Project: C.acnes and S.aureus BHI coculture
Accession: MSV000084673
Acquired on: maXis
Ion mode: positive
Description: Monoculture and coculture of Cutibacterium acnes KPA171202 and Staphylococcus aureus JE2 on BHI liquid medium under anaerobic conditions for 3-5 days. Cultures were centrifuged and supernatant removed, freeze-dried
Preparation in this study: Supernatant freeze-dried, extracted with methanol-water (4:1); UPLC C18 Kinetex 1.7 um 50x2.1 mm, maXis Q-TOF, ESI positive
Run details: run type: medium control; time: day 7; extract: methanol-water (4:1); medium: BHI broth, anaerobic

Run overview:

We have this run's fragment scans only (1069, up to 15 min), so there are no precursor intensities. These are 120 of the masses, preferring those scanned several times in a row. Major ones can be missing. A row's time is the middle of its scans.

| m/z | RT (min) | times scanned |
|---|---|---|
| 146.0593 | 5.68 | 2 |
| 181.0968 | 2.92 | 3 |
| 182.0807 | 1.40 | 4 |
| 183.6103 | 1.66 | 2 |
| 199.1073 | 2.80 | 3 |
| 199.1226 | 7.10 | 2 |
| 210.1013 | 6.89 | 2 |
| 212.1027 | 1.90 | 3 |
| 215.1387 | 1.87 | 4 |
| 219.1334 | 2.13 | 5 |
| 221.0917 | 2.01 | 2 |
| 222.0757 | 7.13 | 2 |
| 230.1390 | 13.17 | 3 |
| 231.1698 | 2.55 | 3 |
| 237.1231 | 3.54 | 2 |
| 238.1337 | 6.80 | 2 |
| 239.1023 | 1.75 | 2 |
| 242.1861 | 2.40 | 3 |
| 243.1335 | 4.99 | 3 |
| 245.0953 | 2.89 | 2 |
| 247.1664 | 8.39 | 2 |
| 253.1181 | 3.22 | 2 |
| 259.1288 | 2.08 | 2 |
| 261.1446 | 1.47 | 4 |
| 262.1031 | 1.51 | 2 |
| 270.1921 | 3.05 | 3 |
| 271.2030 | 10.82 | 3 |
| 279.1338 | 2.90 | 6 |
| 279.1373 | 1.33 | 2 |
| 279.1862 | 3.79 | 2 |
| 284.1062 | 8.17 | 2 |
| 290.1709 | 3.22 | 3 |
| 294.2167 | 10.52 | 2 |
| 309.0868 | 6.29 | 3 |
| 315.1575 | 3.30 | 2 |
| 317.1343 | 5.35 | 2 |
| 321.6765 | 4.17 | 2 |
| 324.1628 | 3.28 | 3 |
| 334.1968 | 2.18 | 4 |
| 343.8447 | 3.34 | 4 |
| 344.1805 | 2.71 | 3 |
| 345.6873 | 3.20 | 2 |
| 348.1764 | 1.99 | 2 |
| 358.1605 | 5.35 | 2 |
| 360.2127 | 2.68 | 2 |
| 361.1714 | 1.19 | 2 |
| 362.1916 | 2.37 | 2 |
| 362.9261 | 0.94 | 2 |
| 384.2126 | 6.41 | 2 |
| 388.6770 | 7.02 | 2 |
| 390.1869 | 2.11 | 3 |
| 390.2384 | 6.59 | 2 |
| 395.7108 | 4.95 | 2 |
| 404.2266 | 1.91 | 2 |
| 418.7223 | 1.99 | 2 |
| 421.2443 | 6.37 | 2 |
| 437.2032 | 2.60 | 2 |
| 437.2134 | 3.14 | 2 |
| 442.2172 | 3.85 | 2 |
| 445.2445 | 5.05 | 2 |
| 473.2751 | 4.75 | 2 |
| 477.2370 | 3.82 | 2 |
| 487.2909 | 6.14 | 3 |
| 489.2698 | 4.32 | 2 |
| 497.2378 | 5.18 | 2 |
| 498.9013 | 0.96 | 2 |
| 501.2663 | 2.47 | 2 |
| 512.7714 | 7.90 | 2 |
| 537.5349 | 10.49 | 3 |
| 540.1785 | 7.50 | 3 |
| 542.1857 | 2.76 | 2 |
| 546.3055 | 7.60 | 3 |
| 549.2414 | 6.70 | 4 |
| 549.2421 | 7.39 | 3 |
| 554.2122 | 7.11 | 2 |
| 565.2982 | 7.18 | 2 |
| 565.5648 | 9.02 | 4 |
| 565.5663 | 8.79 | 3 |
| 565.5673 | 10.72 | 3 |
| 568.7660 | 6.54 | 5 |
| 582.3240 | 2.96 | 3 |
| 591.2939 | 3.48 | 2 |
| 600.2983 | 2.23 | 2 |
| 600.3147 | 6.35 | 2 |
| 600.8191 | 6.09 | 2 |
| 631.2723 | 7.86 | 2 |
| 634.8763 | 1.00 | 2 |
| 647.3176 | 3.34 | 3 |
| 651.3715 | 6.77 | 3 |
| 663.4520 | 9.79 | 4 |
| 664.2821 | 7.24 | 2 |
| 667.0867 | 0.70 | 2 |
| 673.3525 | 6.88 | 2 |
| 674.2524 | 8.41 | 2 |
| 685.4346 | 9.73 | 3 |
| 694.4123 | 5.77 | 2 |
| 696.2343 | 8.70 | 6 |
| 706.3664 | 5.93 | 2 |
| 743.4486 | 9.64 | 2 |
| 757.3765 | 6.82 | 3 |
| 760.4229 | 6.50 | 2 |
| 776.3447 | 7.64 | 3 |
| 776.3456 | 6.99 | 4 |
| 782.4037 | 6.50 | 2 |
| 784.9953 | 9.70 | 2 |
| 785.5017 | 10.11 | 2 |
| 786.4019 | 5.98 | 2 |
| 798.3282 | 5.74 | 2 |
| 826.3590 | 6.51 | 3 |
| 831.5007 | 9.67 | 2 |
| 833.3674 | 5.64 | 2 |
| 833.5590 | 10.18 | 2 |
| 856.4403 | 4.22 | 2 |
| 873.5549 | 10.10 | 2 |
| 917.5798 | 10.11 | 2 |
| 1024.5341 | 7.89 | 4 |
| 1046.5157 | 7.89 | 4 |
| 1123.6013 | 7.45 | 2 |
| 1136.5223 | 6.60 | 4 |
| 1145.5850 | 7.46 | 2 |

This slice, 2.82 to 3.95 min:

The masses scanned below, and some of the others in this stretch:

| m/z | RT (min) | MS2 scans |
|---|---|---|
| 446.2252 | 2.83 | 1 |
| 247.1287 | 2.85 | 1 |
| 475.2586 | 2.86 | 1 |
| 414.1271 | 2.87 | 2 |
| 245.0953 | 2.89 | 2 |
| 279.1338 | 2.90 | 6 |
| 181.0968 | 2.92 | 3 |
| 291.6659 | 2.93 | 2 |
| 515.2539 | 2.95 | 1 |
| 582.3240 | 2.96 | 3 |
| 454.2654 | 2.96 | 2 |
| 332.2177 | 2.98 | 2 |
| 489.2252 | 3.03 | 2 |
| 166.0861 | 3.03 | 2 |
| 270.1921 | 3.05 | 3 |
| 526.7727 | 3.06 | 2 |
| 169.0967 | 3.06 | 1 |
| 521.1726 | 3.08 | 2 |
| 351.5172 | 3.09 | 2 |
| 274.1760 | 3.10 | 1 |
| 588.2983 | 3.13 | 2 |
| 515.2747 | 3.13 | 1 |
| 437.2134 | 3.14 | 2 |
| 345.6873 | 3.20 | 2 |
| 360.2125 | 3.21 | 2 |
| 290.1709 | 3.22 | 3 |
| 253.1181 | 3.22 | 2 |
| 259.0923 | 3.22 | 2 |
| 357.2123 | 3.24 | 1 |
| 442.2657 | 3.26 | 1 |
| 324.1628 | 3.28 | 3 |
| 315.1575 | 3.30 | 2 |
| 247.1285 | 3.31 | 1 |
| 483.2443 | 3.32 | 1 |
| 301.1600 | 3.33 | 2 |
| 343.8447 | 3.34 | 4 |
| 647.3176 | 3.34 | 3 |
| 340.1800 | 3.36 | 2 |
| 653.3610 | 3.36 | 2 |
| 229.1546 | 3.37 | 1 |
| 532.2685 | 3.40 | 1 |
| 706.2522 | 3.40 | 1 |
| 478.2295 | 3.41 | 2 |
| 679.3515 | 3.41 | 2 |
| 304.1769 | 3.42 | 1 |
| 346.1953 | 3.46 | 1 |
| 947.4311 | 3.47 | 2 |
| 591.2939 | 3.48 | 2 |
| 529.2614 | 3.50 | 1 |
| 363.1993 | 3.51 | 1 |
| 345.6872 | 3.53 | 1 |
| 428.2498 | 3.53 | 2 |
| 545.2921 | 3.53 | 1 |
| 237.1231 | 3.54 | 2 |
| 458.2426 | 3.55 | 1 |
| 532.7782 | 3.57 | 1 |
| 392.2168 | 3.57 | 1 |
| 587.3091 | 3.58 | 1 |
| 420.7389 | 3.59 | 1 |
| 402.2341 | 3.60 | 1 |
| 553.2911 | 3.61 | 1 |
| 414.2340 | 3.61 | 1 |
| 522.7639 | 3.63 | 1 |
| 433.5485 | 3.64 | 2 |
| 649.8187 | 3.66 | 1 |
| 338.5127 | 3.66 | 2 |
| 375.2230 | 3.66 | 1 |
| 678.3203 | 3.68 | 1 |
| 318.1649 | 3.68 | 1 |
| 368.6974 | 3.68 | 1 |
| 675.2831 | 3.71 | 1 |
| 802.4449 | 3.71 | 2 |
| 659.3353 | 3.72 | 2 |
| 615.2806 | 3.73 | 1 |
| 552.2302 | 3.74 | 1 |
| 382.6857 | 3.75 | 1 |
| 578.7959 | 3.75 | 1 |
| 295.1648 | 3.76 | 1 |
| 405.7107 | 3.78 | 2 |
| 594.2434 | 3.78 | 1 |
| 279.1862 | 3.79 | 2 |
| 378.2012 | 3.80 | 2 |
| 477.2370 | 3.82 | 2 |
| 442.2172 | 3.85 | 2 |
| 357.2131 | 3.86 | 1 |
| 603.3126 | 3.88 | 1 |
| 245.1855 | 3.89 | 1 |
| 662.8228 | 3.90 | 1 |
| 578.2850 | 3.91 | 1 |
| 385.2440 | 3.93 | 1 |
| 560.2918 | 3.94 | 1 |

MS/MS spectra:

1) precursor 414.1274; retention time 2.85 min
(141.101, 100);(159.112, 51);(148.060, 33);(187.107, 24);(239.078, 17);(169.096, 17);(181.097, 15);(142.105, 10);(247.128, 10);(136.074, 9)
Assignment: Ion C13H25N3O10P+, likely [M+H]+ of C13H24N3O10P; structure open.
Candidates for C13H24N3O10P [M+H]+, with the chance of each: CC(C)C(NC(=O)C(N)COP(=O)(O)O)C(=O)NC(CCC(=O)O)C(=O)O (in silico) 0.19; not listed 0.81
Annotated peaks: 136.074 = C8H10NO+; 141.101 = C7H13N2O+; 148.060 = C5H10NO4+; 159.112 = C7H15N2O2+; 169.096 = C8H13N2O2+; 181.097 = C9H13N2O2+; 187.107 = C8H15N2O3+; 239.078 = C7H16N2O5P+; 247.128 = C10H19N2O5+

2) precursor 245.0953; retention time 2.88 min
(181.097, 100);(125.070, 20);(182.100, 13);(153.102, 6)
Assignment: Ion formula C10H17N2O3S+; adduct and structure open. Class: Carboxylic acids and derivatives.
Annotated peaks: 125.070 = C6H9N2O+; 153.102 = C8H13N2O+ (C2H4O2S lost); 181.097 = C9H13N2O2+ (CH4OS lost)

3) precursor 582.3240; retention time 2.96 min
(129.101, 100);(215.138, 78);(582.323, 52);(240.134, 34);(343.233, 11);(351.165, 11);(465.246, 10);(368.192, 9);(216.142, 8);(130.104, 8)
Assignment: Ion C26H44N7O8+, likely [M+H]+ of C26H43N7O8; structure open. Class: Polypeptides.
Annotated peaks: 129.101 = C6H13N2O+; 215.138 = C10H19N2O3+; 240.134 = C11H18N3O3+; 343.233 = C16H31N4O4+; 351.165 = C16H23N4O5+; 368.192 = C16H26N5O5+; 582.323 = precursor

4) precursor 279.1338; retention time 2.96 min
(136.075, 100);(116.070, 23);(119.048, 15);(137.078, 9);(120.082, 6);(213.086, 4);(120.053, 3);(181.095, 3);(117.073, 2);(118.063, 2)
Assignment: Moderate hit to tyrosyl-proline, NC(Cc1ccc(O)cc1)C(=O)N1CCCC1C(=O)O; C14H18N2O4 as [M+H]+. The formula is firmer than the structure. (Organic acids and derivatives > Carboxylic acids and derivatives).
Annotated peaks: 116.070 = C5H10NO2+; 119.048 = C8H7O+; 136.075 = C8H10NO+

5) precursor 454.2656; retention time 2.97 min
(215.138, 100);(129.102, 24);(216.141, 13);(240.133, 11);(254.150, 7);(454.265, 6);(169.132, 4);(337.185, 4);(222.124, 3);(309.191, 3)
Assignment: Ion C21H36N5O6+, likely [M+H]+ of C21H35N5O6; structure open. Class: Polypeptides.
Candidates for C21H35N5O6 [M+H]+, with the chance of each: CC(C)C(NC(=O)C1CCCN1C(=O)C(CCCCN)NC(=O)C1CCC(=O)N1)C(=O)O (in silico) 0.22; not listed 0.78
Annotated peaks: 129.102 = C6H13N2O+; 215.138 = C10H19N2O3+; 240.133 = C11H18N3O3+; 454.265 = precursor

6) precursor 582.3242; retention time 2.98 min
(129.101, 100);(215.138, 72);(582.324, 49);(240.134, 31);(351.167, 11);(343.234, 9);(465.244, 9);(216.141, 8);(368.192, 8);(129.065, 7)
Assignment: Ion C26H44N7O8+, likely [M+H]+ of C26H43N7O8; structure open. Class: Polypeptides.
Annotated peaks: 129.065 = C5H9N2O2+; 129.101 = C6H13N2O+; 215.138 = C10H19N2O3+; 240.134 = C11H18N3O3+; 351.167 = C18H25NO6+•; 368.192 = C16H26N5O5+; 582.324 = precursor

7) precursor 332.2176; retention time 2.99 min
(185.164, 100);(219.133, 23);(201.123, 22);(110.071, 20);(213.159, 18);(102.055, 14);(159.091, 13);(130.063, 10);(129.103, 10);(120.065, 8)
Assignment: Ion C15H30N3O5+, likely [M+H]+ of C15H29N3O5; structure open.
Candidates for C15H29N3O5 [M+H]+, with the chance of each: Leu-Val-Thr, CC(C)CC(N)C(=O)NC(C(=O)NC(C(=O)O)C(C)O)C(C)C 0.06; Ile-Val-Thr, CCC(C)C(N)C(=O)NC(C(=O)NC(C(=O)O)C(C)O)C(C)C 0.05; not listed 0.89
Annotated peaks: 102.055 = C4H8NO2+; 110.071 = C5H8N3+; 120.065 = C4H10NO3+; 129.103 = C6H13N2O+; 159.091 = C10H11N2+; 185.164 = C10H21N2O+; 201.123 = C9H17N2O3+; 213.159 = C11H21N2O2+; 219.133 = C9H19N2O4+

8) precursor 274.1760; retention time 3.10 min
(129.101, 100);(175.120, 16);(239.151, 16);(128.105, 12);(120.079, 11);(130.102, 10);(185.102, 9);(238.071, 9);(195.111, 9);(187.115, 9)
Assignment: Ion C12H24N3O4+, likely [M+H]+ of C12H23N3O4; structure open. This scan alone may not settle the call.
Candidates for C12H23N3O4 [M+H]+, with the chance of each: Gly-Val-Val, CC(C)C(NC(=O)C(NC(=O)CN)C(C)C)C(=O)O 0.11; not listed 0.89
Annotated peaks: 129.101 = C6H13N2O+; 195.111 = C10H15N2O2+

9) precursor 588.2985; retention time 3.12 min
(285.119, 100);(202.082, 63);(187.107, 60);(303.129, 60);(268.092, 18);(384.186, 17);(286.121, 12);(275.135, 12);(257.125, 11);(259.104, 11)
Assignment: Ion C24H42N7O10+, likely [M+H]+ of C24H41N7O10; structure open. Class: Carboxylic acids and derivatives.
Annotated peaks: 187.107 = C8H15N2O3+; 202.082 = C7H12N3O4+; 257.125 = C12H19NO5+•; 275.135 = C10H19N4O5+; 285.119 = C11H17N4O5+; 303.129 = C11H19N4O6+

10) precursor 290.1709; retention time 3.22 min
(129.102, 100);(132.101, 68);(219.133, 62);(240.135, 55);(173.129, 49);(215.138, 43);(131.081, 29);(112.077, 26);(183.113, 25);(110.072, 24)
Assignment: Ion C12H24N3O5+, likely [M+H]+ of C12H23N3O5; structure open.
Annotated peaks: 129.102 = C6H13N2O+; 131.081 = C5H11N2O2+; 132.101 = C6H14NO2+; 173.129 = C8H17N2O2+; 215.138 = C10H19N2O3+ (C2H5NO2 lost); 219.133 = C9H19N2O4+ (C3H5NO lost)

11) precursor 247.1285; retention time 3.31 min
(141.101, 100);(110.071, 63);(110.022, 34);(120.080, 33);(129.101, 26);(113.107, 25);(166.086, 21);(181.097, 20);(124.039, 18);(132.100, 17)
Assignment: Ion formula probably C10H19N2O5+. Class: Carboxylic acids and derivatives.
Candidates for C10H18N2O5 [M+H]+, with the chance of each: Asp-Ile, CCC(C)C(NC(=O)C(N)CC(=O)O)C(=O)O 0.20; aspartylleucine, CC(C)CC(NC(=O)C(N)CC(=O)O)C(=O)O 0.09; not listed 0.71
Annotated peaks: 110.022 = C5H4NO2+; 113.107 = C6H13N2+; 120.080 = C8H10N+; 124.039 = C6H6NO2+; 129.101 = C6H13N2O+; 132.100 = C6H14NO2+; 141.101 = C7H13N2O+; 166.086 = C9H12NO2+; 181.097 = C9H13N2O2+

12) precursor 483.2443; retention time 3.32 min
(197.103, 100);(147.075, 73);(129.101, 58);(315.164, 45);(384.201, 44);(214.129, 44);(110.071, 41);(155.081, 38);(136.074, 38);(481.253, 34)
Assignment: Fragments with one fitting formula: 155.081 C7H11N2O2+, 147.075 C5H11N2O3+, 110.071 C5H8N3+. Often a marker: 110.071 (histidine immonium); isomers are possible. Tentative formulas, best first: C22H35N4O8+, score 0.08. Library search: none.

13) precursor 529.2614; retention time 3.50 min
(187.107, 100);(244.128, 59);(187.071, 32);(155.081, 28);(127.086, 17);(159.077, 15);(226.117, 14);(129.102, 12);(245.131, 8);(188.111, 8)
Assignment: Ion formula probably C22H37N6O9+.
Candidates for C22H36N6O9 [M+H]+, with the chance of each: CC(NC(=O)C1CCCN1C(=O)CNC(=O)C(NC(=O)C(CCC(=O)O)NC(=O)CN)C(C)C)C(=O)O (in silico) 0.12; not listed 0.88
Annotated peaks: 127.086 = C6H11N2O+; 129.102 = C6H13N2O+; 155.081 = C7H11N2O2+; 159.077 = C6H11N2O3+; 187.107 = C8H15N2O3+; 226.117 = C10H16N3O3+; 244.128 = C10H18N3O4+

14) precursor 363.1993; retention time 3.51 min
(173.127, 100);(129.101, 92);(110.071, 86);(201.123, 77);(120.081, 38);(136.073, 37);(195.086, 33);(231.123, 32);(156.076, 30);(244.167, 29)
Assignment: Fragments with one fitting formula: 156.076 C6H10N3O2+, 110.071 C5H8N3+. Often a marker: 110.071 (histidine immonium); isomers are possible. Formula: undetermined. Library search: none.

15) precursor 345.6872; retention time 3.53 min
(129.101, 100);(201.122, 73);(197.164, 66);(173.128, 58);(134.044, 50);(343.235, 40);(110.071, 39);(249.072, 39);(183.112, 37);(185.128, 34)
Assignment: Fragments with one fitting formula: 110.071 C5H8N3+. Often a marker: 110.071 (histidine immonium); isomers are possible. Formula: undetermined. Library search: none.

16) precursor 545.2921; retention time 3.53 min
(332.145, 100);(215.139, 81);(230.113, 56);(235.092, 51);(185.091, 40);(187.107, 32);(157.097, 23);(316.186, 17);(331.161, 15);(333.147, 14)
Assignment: Ion C23H41N6O9+, likely [M+H]+ of C23H40N6O9; structure open.
Candidates for C23H40N6O9 [M+H]+, with the chance of each: CC(C)C(NC(=O)C1CCCN1C(=O)C(NC(=O)C(CCC(N)=O)NC(=O)C(N)C(C)O)C(C)O)C(=O)O (in silico) 0.15; not listed 0.85
Annotated peaks: 157.097 = C7H13N2O2+; 185.091 = C8H13N2O3+; 187.107 = C8H15N2O3+; 215.139 = C10H19N2O3+; 230.113 = C9H16N3O4+; 331.161 = C15H25NO7+•

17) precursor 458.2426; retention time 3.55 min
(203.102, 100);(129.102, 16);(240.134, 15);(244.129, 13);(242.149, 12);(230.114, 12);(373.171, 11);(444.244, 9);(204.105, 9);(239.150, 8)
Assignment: Fragments with one fitting formula: 129.102 C6H13N2O+. Formula: undetermined. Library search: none.

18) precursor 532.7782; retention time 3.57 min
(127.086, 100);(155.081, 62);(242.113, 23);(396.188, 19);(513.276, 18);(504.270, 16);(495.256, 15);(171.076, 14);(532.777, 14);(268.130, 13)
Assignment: Fragments with one fitting formula: 155.081 C7H11N2O2+, 127.086 C6H11N2O+. Formula: undetermined. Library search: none.

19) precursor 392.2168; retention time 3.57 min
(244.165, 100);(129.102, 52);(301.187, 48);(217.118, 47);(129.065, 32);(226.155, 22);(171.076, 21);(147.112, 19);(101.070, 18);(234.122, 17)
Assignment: Fragments with one fitting formula: 171.076 C7H11N2O3+, 147.112 C6H15N2O2+, 129.102 C6H13N2O+, 129.065 C5H9N2O2+, 101.070 C4H9N2O+. Tentative formulas, best first: C20H30N3O5+, score 0.35. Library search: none.

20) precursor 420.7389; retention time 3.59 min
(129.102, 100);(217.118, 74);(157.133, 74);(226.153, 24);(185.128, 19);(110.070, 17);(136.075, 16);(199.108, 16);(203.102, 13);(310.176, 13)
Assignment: Fragments with one fitting formula: 157.133 C8H17N2O+, 136.075 C8H10NO+, 129.102 C6H13N2O+, 110.070 C5H8N3+. Often a marker: 136.075 (tyrosine immonium), 110.070 (histidine immonium); isomers are possible. Formula: undetermined. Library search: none.

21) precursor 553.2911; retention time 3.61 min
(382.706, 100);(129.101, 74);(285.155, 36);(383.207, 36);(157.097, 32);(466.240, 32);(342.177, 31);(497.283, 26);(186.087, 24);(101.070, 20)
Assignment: Fragments with one fitting formula: 157.097 C7H13N2O2+. Formula: undetermined. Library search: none.

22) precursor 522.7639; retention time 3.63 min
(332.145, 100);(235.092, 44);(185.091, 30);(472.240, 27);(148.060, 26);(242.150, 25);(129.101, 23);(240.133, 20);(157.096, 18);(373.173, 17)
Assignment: Fragments with one fitting formula: 157.096 C7H13N2O2+, 148.060 C5H10NO4+. Formula: undetermined. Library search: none.

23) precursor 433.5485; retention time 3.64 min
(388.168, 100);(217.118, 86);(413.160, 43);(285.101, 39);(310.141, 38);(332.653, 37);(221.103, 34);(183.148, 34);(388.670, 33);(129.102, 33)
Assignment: Fragments with one fitting formula: 129.102 C6H13N2O+. Formula: undetermined. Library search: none.

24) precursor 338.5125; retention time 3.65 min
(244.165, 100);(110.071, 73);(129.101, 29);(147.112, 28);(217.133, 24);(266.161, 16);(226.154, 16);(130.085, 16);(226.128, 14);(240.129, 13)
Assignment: Fragments with one fitting formula: 110.071 C5H8N3+. Often a marker: 110.071 (histidine immonium); isomers are possible. Formula: undetermined. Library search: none.

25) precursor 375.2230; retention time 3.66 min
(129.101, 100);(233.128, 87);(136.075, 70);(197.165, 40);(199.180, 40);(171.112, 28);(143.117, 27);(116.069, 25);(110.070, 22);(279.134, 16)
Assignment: Ion formula probably C16H31N4O6+. This ion alone may not settle the call.
Annotated peaks: 110.070 = C5H8N3+; 116.069 = C5H10NO2+; 129.101 = C6H13N2O+; 136.075 = C8H10NO+; 143.117 = C7H15N2O+; 171.112 = C8H15N2O2+; 197.165 = C11H21N2O+; 199.180 = C11H23N2O+; 233.128 = C13H17N2O2+; 279.134 = C14H19N2O4+

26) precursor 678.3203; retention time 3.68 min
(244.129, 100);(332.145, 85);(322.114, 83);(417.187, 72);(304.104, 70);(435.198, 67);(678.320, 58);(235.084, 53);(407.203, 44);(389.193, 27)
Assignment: Formula: undetermined. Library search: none.

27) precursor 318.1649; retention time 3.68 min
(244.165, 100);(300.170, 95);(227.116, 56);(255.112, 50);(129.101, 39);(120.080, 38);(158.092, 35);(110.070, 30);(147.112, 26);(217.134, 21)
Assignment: Fragments with one fitting formula: 147.112 C6H15N2O2+, 120.080 C8H10N+. Often a marker: 120.080 (phenylalanine immonium); isomers are possible. Formula: undetermined. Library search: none.

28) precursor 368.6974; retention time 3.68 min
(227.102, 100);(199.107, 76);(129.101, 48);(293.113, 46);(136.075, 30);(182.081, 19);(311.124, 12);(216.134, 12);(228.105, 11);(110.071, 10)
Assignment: Fragments with one fitting formula: 136.075 C8H10NO+, 110.071 C5H8N3+. Often a marker: 136.075 (tyrosine immonium); isomers are possible. Formula: undetermined. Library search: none.

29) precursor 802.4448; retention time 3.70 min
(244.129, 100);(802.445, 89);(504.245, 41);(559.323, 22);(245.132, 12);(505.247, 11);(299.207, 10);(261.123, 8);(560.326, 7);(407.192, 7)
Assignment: [M+H]+ of C38H59N9O10; a weak lead is CC(NC(=O)C(N)CCCCN)C(=O)NC(C(=O)N1CCCC1C(=O)NC(Cc1ccc(O)cc1)C(=O)N1CCCC1C(=O)NC(CCC(N)=O)C(=O)O)C(C)C or something close to it. Class: Carboxylic acids and derivatives.
Annotated peaks: 261.123 = C14H17N2O3+; 299.207 = C14H27N4O3+; 802.445 = precursor

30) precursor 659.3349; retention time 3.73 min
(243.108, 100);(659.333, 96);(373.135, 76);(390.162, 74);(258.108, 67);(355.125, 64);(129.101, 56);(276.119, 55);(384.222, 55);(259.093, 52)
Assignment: Ion C27H47N8O11+, likely [M+H]+ of C27H46N8O11; structure open.
Candidates for C27H46N8O11 [M+H]+, with the chance of each: CCC(C)C(N)C(=O)NCC(=O)NC(C(=O)NC(CC(N)=O)C(=O)NC(CCC(N)=O)C(=O)NC(CCC(=O)O)C(=O)O)C(C)C (in silico) 0.16; not listed 0.84
Annotated peaks: 129.101 = C6H13N2O+; 259.093 = C11H11N6O2+; 373.135 = C16H23NO9+•; 659.333 = precursor

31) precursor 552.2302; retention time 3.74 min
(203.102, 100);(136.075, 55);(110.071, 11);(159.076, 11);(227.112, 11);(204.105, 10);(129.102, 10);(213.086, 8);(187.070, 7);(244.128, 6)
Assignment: [M+H]+ of C24H33N5O10; a weak lead is CC(NC(=O)C(N)CC(=O)O)C(=O)NC(Cc1ccc(O)cc1)C(=O)N1CCCC1C(=O)NC(CO)C(=O)O or something close to it. Class: Polypeptides.
Candidates for C24H33N5O10 [M+H]+, with the chance of each: CC(NC(=O)C(N)CC(=O)O)C(=O)NC(Cc1ccc(O)cc1)C(=O)N1CCCC1C(=O)NC(CO)C(=O)O 0.07; NCC(=O)NC(CCC(=O)O)C(=O)NC(Cc1ccc(O)cc1)C(=O)N1CCCC1C(=O)NC(CO)C(=O)O (in silico) 0.03; not listed 0.90
Annotated peaks: 110.071 = C5H8N3+; 129.102 = C6H13N2O+; 136.075 = C8H10NO+; 159.076 = C6H11N2O3+; 187.070 = C7H11N2O4+; 203.102 = C8H15N2O4+; 213.086 = C9H13N2O4+; 244.128 = C10H18N3O4+

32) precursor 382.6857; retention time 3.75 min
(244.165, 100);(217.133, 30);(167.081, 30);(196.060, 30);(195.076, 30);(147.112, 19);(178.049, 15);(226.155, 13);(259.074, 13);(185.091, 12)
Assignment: Fragments with one fitting formula: 167.081 C8H11N2O2+, 147.112 C6H15N2O2+. Formula: undetermined. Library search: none.

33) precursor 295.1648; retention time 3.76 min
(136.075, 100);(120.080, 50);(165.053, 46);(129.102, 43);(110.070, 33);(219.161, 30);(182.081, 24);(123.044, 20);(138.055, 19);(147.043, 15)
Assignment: Ion C15H23N2O4+, likely [M+H]+ of C15H22N2O4; structure open. Class: Carboxylic acids and derivatives.
Candidates for C15H22N2O4 [M+H]+, with the chance of each: 2-(5-aminohexanoylamino)-3-(4-hydroxyphenyl)propanoic acid, CC(N)CCCC(=O)NC(Cc1ccc(O)cc1)C(=O)O 0.14; H-Leu-Tyr-OH, CC(C)CC(N)C(=O)NC(Cc1ccc(O)cc1)C(=O)O 0.04; CC(C)C(CN)C(=O)NC(Cc1ccc(O)cc1)C(=O)O 0.03; not listed 0.79
Annotated peaks: 120.080 = C8H10N+; 123.044 = C7H7O2+; 129.102 = C6H13N2O+; 136.075 = C8H10NO+; 138.055 = C7H8NO2+; 147.043 = C9H7O2+; 182.081 = C9H12NO3+; 219.161 = C14H21NO+•

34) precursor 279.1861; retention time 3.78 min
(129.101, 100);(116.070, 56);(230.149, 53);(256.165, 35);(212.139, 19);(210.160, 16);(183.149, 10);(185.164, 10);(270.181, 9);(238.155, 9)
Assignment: Fragments with one fitting formula: 116.070 C5H10NO2+. Formula: undetermined. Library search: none.

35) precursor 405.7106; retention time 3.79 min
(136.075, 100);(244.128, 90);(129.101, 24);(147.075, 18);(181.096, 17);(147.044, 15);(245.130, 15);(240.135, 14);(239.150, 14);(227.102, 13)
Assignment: Fragments with one fitting formula: 147.075 C5H11N2O3+, 136.075 C8H10NO+. Often a marker: 136.075 (tyrosine immonium); isomers are possible. Formula: undetermined. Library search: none.

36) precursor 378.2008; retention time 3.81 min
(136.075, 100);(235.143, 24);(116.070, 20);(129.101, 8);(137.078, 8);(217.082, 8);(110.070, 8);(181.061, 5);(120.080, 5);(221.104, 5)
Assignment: Likely Tyr-Val-Pro, CC(C)C(NC(=O)C(N)Cc1ccc(O)cc1)C(=O)N1CCCC1C(=O)O or a close isomer (C19H27N3O5, [M+H]+). Class: Carboxylic acids and derivatives.
Annotated peaks: 110.070 = C5H8N3+; 116.070 = C5H10NO2+; 120.080 = C8H10N+; 129.101 = C6H13N2O+; 136.075 = C8H10NO+; 181.061 = C8H9N2O3+; 235.143 = C13H19N2O2+

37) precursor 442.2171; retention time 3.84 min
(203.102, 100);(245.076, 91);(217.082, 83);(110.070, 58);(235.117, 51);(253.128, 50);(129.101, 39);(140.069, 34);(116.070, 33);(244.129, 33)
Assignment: Fragments with one fitting formula: 116.070 C5H10NO2+, 110.070 C5H8N3+. Often a marker: 110.070 (histidine immonium); isomers are possible. Tentative formulas, best first: C20H32N3O8+, score 0.37. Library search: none.

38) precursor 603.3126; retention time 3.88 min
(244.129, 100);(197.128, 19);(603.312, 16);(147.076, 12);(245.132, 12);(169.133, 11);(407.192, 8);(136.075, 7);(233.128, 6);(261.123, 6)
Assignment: Likely CC(C)C(N)C(=O)N1CCCC1C(=O)NC(Cc1ccc(O)cc1)C(=O)N1CCCC1C(=O)NC(CCC(N)=O)C(=O)O or a close isomer (C29H42N6O8, [M+H]+). Class: Polypeptides.
Annotated peaks: 136.075 = C8H10NO+; 147.076 = C5H11N2O3+; 169.133 = C9H17N2O+; 197.128 = C10H17N2O2+; 233.128 = C13H17N2O2+; 244.129 = C10H18N3O4+; 261.123 = C14H17N2O3+; 407.192 = C19H27N4O6+; 603.312 = precursor

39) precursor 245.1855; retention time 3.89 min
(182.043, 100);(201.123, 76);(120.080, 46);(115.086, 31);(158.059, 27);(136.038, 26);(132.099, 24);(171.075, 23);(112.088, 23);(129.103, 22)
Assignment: Ion formula probably C12H25N2O3+. The call may need more than this one scan. Some main peaks are unassigned, so the spectrum may be mixed.

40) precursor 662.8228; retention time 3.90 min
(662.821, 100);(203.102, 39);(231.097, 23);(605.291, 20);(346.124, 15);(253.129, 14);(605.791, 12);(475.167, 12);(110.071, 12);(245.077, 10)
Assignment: Fragments with one fitting formula: 110.071 C5H8N3+. Often a marker: 110.071 (histidine immonium); isomers are possible. Formula: undetermined. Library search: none.

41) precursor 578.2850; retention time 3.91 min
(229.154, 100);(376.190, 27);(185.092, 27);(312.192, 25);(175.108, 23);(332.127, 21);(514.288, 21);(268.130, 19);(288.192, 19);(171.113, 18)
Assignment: Ion C24H44N5O9S+, likely [M+H]+ of C24H43N5O9S; structure open.
Annotated peaks: 171.113 = C8H15N2O2+; 175.108 = C7H15N2O3+; 185.092 = C8H13N2O3+; 229.154 = C11H21N2O3+; 312.192 = C12H30N3O4S+

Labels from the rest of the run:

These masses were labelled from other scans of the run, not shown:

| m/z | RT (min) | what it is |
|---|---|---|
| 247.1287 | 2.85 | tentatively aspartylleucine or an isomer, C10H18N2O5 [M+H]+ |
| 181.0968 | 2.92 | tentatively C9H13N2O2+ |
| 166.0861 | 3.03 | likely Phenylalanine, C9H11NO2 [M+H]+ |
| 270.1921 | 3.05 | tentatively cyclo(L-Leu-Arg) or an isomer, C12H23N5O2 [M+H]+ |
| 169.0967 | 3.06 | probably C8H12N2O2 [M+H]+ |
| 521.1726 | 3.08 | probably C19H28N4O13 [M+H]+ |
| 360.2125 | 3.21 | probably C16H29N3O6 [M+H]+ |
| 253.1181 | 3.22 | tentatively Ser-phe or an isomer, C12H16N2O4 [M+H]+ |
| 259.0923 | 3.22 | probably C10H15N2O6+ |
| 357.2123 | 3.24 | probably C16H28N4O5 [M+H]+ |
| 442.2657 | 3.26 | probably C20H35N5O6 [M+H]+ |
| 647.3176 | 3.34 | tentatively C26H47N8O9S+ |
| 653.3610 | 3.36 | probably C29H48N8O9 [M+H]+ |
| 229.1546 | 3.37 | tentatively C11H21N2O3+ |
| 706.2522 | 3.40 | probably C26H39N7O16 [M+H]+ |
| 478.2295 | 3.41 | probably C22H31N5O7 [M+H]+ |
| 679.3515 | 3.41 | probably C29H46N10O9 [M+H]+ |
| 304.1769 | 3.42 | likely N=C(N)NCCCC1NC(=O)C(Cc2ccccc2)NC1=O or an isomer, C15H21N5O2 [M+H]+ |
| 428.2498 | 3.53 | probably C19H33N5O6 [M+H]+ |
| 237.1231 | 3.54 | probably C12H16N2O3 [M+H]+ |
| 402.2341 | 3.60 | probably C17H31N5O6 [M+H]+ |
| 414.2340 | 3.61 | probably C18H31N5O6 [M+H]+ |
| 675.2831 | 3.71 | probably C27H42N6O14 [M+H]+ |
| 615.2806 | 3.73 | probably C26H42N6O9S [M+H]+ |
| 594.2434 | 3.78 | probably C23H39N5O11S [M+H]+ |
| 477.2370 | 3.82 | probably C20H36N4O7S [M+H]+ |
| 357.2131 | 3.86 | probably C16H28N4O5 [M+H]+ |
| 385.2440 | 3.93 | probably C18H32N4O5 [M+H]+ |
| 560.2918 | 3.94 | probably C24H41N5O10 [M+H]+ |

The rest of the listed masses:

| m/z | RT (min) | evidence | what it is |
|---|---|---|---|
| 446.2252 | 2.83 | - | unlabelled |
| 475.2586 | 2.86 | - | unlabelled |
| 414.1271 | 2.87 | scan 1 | probably C13H24N3O10P [M+H]+ |
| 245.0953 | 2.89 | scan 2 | C10H17N2O3S+ |
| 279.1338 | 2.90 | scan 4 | tentatively tyrosyl-proline or an isomer, C14H18N2O4 [M+H]+ |
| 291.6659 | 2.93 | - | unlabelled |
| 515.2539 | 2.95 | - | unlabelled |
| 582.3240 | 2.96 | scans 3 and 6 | probably C26H43N7O8 [M+H]+ |
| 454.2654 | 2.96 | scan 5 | probably C21H35N5O6 [M+H]+ |
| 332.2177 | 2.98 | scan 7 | probably C15H29N3O5 [M+H]+ |
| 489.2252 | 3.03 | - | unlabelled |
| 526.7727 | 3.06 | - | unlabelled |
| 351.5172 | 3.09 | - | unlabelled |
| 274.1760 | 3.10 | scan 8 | probably C12H23N3O4 [M+H]+ |
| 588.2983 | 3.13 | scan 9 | probably C24H41N7O10 [M+H]+ |
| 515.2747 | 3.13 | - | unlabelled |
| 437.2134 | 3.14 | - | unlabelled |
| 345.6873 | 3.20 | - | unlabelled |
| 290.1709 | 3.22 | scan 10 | probably C12H23N3O5 [M+H]+ |
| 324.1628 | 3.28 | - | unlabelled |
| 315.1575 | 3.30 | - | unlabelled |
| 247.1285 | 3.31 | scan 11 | tentatively C10H19N2O5+ |
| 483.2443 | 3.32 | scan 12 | unlabelled |
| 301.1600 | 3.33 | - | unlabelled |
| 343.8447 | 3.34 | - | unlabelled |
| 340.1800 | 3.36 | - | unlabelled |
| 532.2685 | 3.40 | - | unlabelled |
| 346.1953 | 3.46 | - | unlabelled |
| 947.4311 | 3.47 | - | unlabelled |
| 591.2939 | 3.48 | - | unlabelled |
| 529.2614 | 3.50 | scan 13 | tentatively C22H37N6O9+ |
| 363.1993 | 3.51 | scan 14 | unlabelled |
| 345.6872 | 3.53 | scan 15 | unlabelled |
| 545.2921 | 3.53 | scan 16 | probably C23H40N6O9 [M+H]+ |
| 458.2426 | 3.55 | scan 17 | unlabelled |
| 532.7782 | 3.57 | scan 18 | unlabelled |
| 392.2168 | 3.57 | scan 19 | unlabelled |
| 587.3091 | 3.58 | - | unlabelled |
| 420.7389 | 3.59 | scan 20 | unlabelled |
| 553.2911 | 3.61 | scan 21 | unlabelled |
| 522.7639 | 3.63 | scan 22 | unlabelled |
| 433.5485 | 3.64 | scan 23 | unlabelled |
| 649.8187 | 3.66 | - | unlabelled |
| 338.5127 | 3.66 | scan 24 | unlabelled |
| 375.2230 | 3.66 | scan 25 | tentatively C16H31N4O6+ |
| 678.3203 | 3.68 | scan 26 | unlabelled |
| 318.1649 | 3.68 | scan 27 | unlabelled |
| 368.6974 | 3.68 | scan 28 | unlabelled |
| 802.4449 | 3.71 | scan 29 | tentatively CC(NC(=O)C(N)CCCCN)C(=O)NC(C(=O)N1CCCC1C(=O)NC(Cc1ccc(O)cc1)C(=O)N1CCCC1C(=O)NC(CCC(N)=O)C(=O)O)C(C)C or an isomer, C38H59N9O10 [M+H]+ |
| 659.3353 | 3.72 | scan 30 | probably C27H46N8O11 [M+H]+ |
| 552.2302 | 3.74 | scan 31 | tentatively CC(NC(=O)C(N)CC(=O)O)C(=O)NC(Cc1ccc(O)cc1)C(=O)N1CCCC1C(=O)NC(CO)C(=O)O or an isomer, C24H33N5O10 [M+H]+ |
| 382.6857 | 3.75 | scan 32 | unlabelled |
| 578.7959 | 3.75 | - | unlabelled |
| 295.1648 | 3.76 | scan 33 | probably C15H22N2O4 [M+H]+ |
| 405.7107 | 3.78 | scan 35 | unlabelled |
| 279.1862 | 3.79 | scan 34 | unlabelled |
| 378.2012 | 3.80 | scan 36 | likely Tyr-Val-Pro or an isomer, C19H27N3O5 [M+H]+ |
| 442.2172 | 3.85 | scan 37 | unlabelled |
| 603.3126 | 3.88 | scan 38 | likely CC(C)C(N)C(=O)N1CCCC1C(=O)NC(Cc1ccc(O)cc1)C(=O)N1CCCC1C(=O)NC(CCC(N)=O)C(=O)O or an isomer, C29H42N6O8 [M+H]+ |
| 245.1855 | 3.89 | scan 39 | tentatively C12H25N2O3+ (the spectrum may be mixed) |
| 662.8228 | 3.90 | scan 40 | unlabelled |
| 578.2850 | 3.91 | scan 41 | probably C24H43N5O9S [M+H]+ |